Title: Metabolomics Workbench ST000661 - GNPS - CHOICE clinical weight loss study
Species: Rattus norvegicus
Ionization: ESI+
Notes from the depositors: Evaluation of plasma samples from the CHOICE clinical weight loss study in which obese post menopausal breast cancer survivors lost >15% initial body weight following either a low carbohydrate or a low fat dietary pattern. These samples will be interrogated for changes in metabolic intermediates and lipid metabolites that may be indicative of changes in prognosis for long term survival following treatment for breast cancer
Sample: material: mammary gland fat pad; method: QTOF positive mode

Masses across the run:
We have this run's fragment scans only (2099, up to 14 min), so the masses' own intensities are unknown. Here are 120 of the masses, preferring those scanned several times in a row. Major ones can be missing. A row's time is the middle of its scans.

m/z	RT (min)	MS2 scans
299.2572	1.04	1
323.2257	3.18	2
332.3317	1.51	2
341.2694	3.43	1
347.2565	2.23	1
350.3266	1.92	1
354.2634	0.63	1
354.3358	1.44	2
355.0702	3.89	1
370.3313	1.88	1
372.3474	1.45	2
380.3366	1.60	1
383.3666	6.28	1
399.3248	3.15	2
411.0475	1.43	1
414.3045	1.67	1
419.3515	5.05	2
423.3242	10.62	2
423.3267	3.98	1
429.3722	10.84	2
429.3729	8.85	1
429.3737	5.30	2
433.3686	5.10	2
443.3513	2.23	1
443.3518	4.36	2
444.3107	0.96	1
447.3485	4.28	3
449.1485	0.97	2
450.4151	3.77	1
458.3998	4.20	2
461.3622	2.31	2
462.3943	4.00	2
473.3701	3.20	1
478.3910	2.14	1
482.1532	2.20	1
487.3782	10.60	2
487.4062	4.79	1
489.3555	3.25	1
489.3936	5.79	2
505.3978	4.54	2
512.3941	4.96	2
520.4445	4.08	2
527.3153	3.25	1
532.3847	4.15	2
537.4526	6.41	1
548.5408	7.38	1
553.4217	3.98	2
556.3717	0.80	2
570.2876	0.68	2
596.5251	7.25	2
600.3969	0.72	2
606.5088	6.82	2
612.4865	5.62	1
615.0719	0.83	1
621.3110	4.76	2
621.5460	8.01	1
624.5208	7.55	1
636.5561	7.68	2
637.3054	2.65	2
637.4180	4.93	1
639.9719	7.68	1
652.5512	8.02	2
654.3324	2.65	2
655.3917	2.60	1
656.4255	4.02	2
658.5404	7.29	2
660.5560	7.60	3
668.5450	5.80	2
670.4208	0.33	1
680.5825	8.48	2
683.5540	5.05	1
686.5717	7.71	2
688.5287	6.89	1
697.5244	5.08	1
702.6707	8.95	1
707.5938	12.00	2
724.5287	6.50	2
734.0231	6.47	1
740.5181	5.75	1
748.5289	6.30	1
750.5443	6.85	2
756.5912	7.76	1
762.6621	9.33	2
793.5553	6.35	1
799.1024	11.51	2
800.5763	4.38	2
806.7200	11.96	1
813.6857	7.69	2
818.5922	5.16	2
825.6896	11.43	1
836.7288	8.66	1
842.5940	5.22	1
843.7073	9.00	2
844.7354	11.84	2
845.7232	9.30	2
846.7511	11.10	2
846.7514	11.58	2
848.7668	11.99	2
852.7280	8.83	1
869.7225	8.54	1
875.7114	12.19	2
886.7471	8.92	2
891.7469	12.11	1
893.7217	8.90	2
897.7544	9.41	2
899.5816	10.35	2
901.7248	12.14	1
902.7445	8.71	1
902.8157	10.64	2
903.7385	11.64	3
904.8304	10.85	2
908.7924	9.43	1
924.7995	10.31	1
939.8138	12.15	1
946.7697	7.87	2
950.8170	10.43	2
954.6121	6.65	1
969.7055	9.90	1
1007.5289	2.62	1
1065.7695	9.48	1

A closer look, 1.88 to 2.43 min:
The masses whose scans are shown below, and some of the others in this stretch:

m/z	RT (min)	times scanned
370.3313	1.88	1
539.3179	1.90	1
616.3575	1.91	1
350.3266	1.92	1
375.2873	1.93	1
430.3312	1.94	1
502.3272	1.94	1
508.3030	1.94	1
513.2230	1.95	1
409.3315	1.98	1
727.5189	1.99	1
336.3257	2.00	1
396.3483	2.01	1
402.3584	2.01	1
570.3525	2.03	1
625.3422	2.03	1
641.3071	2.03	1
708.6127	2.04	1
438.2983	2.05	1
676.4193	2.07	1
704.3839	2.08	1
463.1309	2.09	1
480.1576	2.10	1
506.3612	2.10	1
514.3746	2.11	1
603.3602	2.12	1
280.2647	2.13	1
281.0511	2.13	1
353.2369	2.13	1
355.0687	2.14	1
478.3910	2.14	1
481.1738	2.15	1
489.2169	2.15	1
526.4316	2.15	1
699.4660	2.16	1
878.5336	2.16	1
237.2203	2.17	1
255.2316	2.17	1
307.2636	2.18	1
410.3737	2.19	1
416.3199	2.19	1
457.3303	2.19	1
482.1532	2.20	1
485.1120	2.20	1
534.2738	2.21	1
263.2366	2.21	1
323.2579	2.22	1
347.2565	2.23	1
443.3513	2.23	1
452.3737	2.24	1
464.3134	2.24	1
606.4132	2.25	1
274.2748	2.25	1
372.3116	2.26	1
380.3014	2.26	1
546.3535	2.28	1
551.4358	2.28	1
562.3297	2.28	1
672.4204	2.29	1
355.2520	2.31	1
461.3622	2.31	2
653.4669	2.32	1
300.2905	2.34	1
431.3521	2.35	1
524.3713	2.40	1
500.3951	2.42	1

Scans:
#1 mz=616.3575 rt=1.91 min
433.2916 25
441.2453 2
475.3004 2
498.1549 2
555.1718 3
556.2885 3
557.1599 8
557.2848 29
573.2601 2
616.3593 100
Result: Tentatively the lipid PC 21:1;O (C29H56NO9P, [M+Na]+). (p = 0.53).
Peak formulas, by exact mass: 433.2916: C24H42NaO5+ loss of C5H14NO4P | 557.2848: C26H47NaO9P+ loss of C3H9N | 616.3593: C29H56NNaO9P+ precursor

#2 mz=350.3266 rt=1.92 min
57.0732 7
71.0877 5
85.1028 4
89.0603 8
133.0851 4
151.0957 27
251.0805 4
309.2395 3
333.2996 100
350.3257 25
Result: [M+NH4]+ of C19H40O4; a weak lead is 2-[2-(2-tridecoxyethoxy)ethoxy]ethanol, CCCCCCCCCCCCCOCCOCCOCCO or something close to it. (p = 0.51).
Peak formulas, by exact mass: 151.0957: C6H15O4+ loss of C13H29N | 333.2996: C19H41O4+ loss of NH3 | 350.3257: C19H44NO4+ precursor
Chance of each structure for C19H40O4 [M+NH4]+: 2-[2-(2-tridecoxyethoxy)ethoxy]ethanol, CCCCCCCCCCCCCOCCOCCOCCO (0.35) | 2-[2-[2-(11-methyldodecoxy)ethoxy]ethoxy]ethanol, CC(C)CCCCCCCCCCOCCOCCOCCO (0.05) | something else (0.60)

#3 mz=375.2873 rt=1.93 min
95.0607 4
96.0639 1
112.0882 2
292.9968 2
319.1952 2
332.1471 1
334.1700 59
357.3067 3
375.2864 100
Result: Ion formula C22H40NaO3+; adduct and structure open. This ion alone may not settle the call.

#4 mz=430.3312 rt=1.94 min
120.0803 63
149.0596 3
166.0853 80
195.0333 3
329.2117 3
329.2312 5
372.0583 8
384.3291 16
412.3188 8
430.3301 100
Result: Ion formula C27H44NO3+; adduct and structure open. (p = 1.00). Likely class: Carboxylic acids and derivatives.
Peak formulas, by exact mass: 120.0803: C8H10N+ | 166.0853: C9H12NO2+ | 384.3291: C26H42NO+ loss of CH2O2 | 412.3188: C27H42NO2+ loss of H2O | 430.3301: C27H44NO3+ precursor

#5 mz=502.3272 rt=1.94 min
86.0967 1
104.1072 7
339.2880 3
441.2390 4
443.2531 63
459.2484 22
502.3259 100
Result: Likely the lipid LPC O-16:1 (C24H50NO6P, [M+Na]+). (p = 0.83).
Peak formulas, by exact mass: 104.1072: C5H14NO+ | 443.2531: C21H41NaO6P+ loss of C3H9N | 502.3259: C24H50NNaO6P+ precursor

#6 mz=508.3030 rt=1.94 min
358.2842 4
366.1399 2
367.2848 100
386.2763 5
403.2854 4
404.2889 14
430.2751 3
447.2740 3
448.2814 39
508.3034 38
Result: Likely the lipid PE 19:1 (C24H46NO8P, [M+H]+). (p = 0.84).
Peak formulas, by exact mass: 367.2848: C22H39O4+ loss of C2H8NO4P | 448.2814: C22H43NO6P+ loss of C2H4O2 | 508.3034: C24H47NO8P+ precursor

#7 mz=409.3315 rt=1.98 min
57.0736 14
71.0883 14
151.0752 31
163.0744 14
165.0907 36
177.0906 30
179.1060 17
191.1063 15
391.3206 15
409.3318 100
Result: Ion formula probably C25H45O4+. A better scan would help confirm this. (p = 0.74).
Peak formulas, by exact mass: 151.0752: C9H11O2+ | 163.0744: C10H11O2+ | 165.0907: C10H13O2+ | 177.0906: C11H13O2+ | 179.1060: C11H15O2+ | 191.1063: C12H15O2+ | 391.3206: C25H43O3+ loss of H2O | 409.3318: C25H45O4+ precursor

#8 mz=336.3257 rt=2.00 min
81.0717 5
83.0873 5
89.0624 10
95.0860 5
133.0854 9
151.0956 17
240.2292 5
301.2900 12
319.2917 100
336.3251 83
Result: Ion formula probably C22H42NO+. A better scan would help confirm this. Much of the strong signal is not assigned to this ion.

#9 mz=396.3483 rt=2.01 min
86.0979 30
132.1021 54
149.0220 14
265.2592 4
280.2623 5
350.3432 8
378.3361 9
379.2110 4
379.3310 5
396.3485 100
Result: Likely the lipid FA 18:1 amide of leucine (C24H45NO3, [M+H]+). (p = 0.85).
Peak formulas, by exact mass: 132.1021: C6H14NO2+ | 280.2623: C18H34NO+ loss of C6H12O2 | 350.3432: C23H44NO+ loss of CH2O2 | 378.3361: C24H44NO2+ loss of H2O | 396.3485: C24H46NO3+ precursor

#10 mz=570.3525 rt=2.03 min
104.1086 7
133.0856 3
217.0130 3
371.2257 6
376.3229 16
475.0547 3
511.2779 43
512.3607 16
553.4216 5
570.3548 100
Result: Tentatively the lipid LPC 20:2 (C28H54NO7P, [M+Na]+). (p = 0.52).
Peak formulas, by exact mass: 376.3229: C24H42NO2+ | 511.2779: C25H45NaO7P+ loss of C3H9N | 570.3548: C28H54NNaO7P+ precursor

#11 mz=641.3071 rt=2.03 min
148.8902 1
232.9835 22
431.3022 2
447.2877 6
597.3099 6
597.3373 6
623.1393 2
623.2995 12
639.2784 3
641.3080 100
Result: Ranked ion formulas (unconfirmed): C35H49N2O5S2+, score 0.19. Neutral losses: H2O to 623.2995.

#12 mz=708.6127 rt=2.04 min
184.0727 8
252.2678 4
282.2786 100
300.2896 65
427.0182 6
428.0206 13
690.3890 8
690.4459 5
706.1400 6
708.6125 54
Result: Ranked ion formulas (unconfirmed): C43H82NO6+, score 0.30.

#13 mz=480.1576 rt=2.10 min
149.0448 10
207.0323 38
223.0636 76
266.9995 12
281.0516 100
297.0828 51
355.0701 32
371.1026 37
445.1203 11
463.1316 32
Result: Neutral losses: NH3 to 463.1316, H2O + NH3 to 445.1203.

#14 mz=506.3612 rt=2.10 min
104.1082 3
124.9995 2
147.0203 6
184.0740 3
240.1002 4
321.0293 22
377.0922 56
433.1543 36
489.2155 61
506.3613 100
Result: Ion formula probably C26H53NO6P+. Much of the strong signal is not assigned to this ion.

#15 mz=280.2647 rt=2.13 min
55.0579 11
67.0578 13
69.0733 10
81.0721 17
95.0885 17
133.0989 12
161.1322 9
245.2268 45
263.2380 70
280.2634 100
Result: Ion formula probably C18H34NO+. (p = 0.84).
Peak formulas, by exact mass: 245.2268: C18H29+ loss of H2O + NH3 | 263.2380: C18H31O+ loss of NH3 | 280.2634: C18H34NO+ precursor

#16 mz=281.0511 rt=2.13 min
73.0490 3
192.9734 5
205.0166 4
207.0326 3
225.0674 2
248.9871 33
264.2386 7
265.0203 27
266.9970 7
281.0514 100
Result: Ion formula probably C20H10P+. May be an in-source fragment.

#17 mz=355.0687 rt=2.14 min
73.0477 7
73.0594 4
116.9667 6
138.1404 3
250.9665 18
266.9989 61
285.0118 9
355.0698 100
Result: Likely siloxane background ion. (p = 0.95)

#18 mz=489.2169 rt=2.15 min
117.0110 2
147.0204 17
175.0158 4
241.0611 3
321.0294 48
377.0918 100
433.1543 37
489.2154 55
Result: Ion formula probably C23H39O7P2+. This ion alone may not settle the call. (p = 0.59).
Peak formulas, by exact mass: 147.0204: C5H8O3P+ | 175.0158: C6H8O4P+ | 321.0294: C11H15O7P2+ loss of C12H24 | 377.0918: C15H23O7P2+ loss of C8H16 | 433.1543: C19H31O7P2+ loss of C4H8 | 489.2154: C23H39O7P2+ precursor

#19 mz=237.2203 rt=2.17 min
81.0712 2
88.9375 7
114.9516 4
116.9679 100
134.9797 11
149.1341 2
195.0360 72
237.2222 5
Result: Ion formula probably C16H29O+. This ion alone may not settle the call. Much of the strong signal is not assigned to this ion.

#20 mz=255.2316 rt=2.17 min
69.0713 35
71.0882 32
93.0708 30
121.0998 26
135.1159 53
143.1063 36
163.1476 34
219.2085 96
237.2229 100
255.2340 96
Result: Ion formula C16H31O2+; adduct and structure open.

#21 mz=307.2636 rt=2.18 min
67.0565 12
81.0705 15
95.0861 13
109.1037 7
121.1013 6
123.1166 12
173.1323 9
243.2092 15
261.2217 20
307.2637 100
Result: Tentatively the lipid FA 18:3 ethyl ester (C20H34O2, [M+H]+). (p = 0.57).
Peak formulas, by exact mass: 81.0705: C6H9+ | 95.0861: C7H11+ | 121.1013: C9H13+ loss of C11H22O2 | 123.1166: C9H15+ loss of C11H20O2 | 261.2217: C18H29O+ loss of C2H6O | 307.2637: C20H35O2+ precursor

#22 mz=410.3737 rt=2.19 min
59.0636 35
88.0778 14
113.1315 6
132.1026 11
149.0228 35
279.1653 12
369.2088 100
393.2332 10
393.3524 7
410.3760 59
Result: Low-mass fragments fit 132.1026 C6H14NO2+, 113.1315 C8H17+.

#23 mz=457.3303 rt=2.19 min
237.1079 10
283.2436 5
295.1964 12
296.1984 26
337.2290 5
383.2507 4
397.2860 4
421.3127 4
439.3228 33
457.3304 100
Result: Ion formula probably C29H45O4+. (p = 0.84).
Peak formulas, by exact mass: 283.2436: C21H31+ loss of C8H14O4 | 296.1984: C17H28O4+• | 421.3127: C29H41O2+ loss of 2 H2O | 439.3228: C29H43O3+ loss of H2O | 457.3304: C29H45O4+ precursor

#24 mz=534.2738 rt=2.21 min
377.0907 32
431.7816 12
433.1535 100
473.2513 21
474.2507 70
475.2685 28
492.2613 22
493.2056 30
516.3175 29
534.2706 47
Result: Neutral losses: C2H2O to 492.2613, C2H4O2 to 474.2507.

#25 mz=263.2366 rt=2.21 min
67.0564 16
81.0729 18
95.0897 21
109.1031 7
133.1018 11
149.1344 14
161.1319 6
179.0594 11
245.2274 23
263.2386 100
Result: Ion formula probably C18H31O+. This ion alone may not settle the call.

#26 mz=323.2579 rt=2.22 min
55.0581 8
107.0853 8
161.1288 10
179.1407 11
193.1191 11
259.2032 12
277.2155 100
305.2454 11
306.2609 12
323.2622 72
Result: Ranked ion formulas (unconfirmed): C20H35O3+, score 0.79. Under C20H35O3+: fragments: 277.2155 C18H29O2+, 107.0853 C8H11+. Neutral losses: C2H6O to 277.2155.

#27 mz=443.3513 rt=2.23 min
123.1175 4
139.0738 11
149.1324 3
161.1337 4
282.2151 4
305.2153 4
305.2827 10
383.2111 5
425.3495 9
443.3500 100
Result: Ion formula C29H47O3+; adduct and structure open.

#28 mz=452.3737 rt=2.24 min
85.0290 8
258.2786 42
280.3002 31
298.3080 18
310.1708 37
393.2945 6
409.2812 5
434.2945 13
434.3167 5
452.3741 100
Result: Ion formula probably C27H50NO4+.

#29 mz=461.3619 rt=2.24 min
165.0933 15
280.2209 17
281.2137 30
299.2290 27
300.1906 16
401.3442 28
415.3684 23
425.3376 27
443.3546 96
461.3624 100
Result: Ion formula C29H49O4+; adduct and structure open.

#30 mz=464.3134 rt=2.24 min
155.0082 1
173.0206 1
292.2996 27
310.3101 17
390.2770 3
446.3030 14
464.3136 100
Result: Lipid LPE O-18:2 (C23H46NO6P, [M+H]+); chains and positions are not fixed. (p = 0.95).
Peak formulas, by exact mass: 292.2996: C20H38N+ loss of C3H9O6P | 310.3101: C20H40NO+ loss of C3H7O5P | 390.2770: C20H41NO4P+ loss of C3H6O2 | 446.3030: C23H45NO5P+ loss of H2O | 464.3136: C23H47NO6P+ precursor

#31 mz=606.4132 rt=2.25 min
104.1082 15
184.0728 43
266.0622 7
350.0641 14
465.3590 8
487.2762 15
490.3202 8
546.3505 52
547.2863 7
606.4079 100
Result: Ion formula probably C31H61NO8P+.

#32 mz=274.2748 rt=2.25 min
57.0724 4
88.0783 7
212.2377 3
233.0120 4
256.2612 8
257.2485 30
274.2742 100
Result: Ion formula C16H36NO2+; adduct and structure open. (p = 1.00).
Peak formulas, by exact mass: 212.2377: C14H30N+ loss of C2H6O2 | 257.2485: C16H33O2+ loss of NH3 | 274.2742: C16H36NO2+ precursor

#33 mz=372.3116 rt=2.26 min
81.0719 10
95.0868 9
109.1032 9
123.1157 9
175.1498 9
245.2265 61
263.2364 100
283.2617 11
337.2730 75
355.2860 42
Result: Ion formula C21H42NO4+; adduct and structure open. (p = 1.00). Likely class: Fatty Acyls.
Peak formulas, by exact mass: 95.0868: C7H11+ | 245.2265: C18H29+ | 263.2364: C18H31O+ | 283.2617: C18H35O2+ loss of C3H7NO2 | 337.2730: C21H37O3+ loss of H2O + NH3 | 355.2860: C21H39O4+ loss of NH3

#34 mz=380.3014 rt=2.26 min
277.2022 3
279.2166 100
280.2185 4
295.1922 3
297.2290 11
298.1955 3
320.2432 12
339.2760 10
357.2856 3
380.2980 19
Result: Ranked ion formulas (unconfirmed): C19H42NO6+, score 0.46.

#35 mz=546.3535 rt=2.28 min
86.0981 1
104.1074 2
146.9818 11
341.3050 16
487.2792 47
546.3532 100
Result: LPC 18:0, C26H54NO7P, [M+Na]+ (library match).
Peak formulas, by exact mass: 104.1074: C5H14NO+ | 146.9818: C2H5NaO4P+ | 341.3050: C21H41O3+ | 487.2792: C23H45NaO7P+ loss of C3H9N | 546.3532: C26H54NNaO7P+ precursor

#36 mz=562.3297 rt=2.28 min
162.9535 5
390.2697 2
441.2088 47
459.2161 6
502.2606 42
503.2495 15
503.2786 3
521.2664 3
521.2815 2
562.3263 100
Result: Comes out with scan 35, and the two masses fit one molecule, C26H54NO7P, as [M+Na]+ there and [M+K]+ here. That would make the ion C26H54KNO7P+.

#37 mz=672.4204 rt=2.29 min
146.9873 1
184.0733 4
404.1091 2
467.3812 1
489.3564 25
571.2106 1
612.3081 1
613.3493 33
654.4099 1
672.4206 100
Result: Ion formula probably C33H64NNaO9P+. (p = 0.65).
Peak formulas, by exact mass: 404.1091: C14H24NNaO9P+ | 613.3493: C30H55NaO9P+ loss of C3H9N | 672.4206: C33H64NNaO9P+ precursor

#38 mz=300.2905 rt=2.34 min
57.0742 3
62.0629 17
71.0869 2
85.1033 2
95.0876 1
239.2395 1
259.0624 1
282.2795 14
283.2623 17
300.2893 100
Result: C18H38NO2+; most likely C18H37NO2 as [M+H]+. No structure assigned. (p = 1.00). Likely class: Organonitrogen compounds.
Peak formulas, by exact mass: 282.2795: C18H36NO+ loss of H2O | 283.2623: C18H35O2+ loss of NH3 | 300.2893: C18H38NO2+ precursor

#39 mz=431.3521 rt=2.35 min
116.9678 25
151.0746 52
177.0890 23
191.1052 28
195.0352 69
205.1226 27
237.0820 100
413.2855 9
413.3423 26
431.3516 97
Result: Ion formula probably C28H47O3+.

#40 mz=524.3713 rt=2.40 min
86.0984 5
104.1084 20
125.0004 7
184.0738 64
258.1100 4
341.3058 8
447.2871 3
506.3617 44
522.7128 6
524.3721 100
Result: Level 3: LPC 18:0 | C26H54NO7P | [M+H]+. Branching and the place of the chain on the backbone are not determined.
Peak formulas, by exact mass: 125.0004: C2H6O4P+ | 184.0738: C5H15NO4P+ | 258.1100: C8H21NO6P+ | 341.3058: C21H41O3+ loss of C5H14NO4P | 447.2871: C23H44O6P+ | 506.3617: C26H53NO6P+ loss of H2O | 524.3721: C26H55NO7P+ precursor

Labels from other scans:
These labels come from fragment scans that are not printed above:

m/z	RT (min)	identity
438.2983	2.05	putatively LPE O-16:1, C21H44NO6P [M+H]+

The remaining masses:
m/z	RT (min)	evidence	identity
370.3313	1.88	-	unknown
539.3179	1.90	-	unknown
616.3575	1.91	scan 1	tentatively PC 21:1;O, C29H56NO9P [M+Na]+
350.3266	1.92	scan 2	tentatively 2-[2-(2-tridecoxyethoxy)ethoxy]ethanol or an isomer, C19H40O4 [M+NH4]+, usually a lab contaminant
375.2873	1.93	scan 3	probably C22H40NaO3+
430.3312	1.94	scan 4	C27H44NO3+
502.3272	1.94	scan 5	likely LPC O-16:1, C24H50NO6P [M+Na]+
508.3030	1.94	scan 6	likely PE 19:1, C24H46NO8P [M+H]+
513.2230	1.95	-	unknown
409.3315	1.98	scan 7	tentatively C25H45O4+
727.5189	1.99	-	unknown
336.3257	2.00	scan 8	tentatively C22H42NO+ (the spectrum may be mixed)
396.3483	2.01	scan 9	likely FA 18:1 amide of leucine, C24H45NO3 [M+H]+
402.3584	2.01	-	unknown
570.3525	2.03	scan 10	tentatively LPC 20:2, C28H54NO7P [M+Na]+
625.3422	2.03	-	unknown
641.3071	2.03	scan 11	unknown
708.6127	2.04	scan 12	unknown
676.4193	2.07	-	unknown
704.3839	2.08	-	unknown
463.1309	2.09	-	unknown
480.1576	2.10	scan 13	unknown
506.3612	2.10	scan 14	tentatively C26H53NO6P+ (the spectrum may be mixed)
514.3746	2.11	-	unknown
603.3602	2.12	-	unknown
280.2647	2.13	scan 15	tentatively C18H34NO+
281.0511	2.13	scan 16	tentatively C20H10P+
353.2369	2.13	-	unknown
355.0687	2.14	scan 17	probably a siloxane background ion
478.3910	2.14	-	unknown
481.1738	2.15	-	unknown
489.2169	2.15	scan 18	tentatively C23H39O7P2+
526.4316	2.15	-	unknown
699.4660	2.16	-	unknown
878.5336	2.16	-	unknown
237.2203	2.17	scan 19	tentatively C16H29O+ (the spectrum may be mixed)
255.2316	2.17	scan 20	probably C16H31O2+
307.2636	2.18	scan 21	tentatively FA 18:3 ethyl ester, C20H34O2 [M+H]+
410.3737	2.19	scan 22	unknown
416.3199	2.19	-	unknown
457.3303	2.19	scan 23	tentatively C29H45O4+
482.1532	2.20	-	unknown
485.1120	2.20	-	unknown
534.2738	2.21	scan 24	unknown
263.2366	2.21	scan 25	tentatively C18H31O+
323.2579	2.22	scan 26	unknown
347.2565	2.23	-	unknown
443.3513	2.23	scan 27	probably C29H47O3+
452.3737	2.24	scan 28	tentatively C27H50NO4+
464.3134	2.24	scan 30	LPE O-18:2, C23H46NO6P [M+H]+
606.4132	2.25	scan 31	tentatively C31H61NO8P+
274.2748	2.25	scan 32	C16H36NO2+
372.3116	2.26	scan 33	C21H42NO4+
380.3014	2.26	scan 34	unknown
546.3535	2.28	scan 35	putatively LPC 18:0, C26H54NO7P [M+Na]+
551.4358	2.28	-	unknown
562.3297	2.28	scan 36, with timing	probably [M+K]+ of the molecule that gives 546.3535 (putatively LPC 18:0)
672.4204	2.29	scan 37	tentatively C33H64NNaO9P+
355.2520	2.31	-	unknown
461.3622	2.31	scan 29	probably C29H49O4+
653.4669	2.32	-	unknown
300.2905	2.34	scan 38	probably C18H37NO2 [M+H]+
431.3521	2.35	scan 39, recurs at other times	tentatively C28H47O3+ (perhaps background, or a peak's tail)
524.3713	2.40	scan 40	LPC 18:0, C26H54NO7P [M+H]+
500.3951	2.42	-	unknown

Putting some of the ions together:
- At 2.28 min, 2 masses probably come from one molecule, putatively LPC 18:0 (C26H54NO7P): 546.3535 [M+Na]+ and 562.3297 [M+K]+.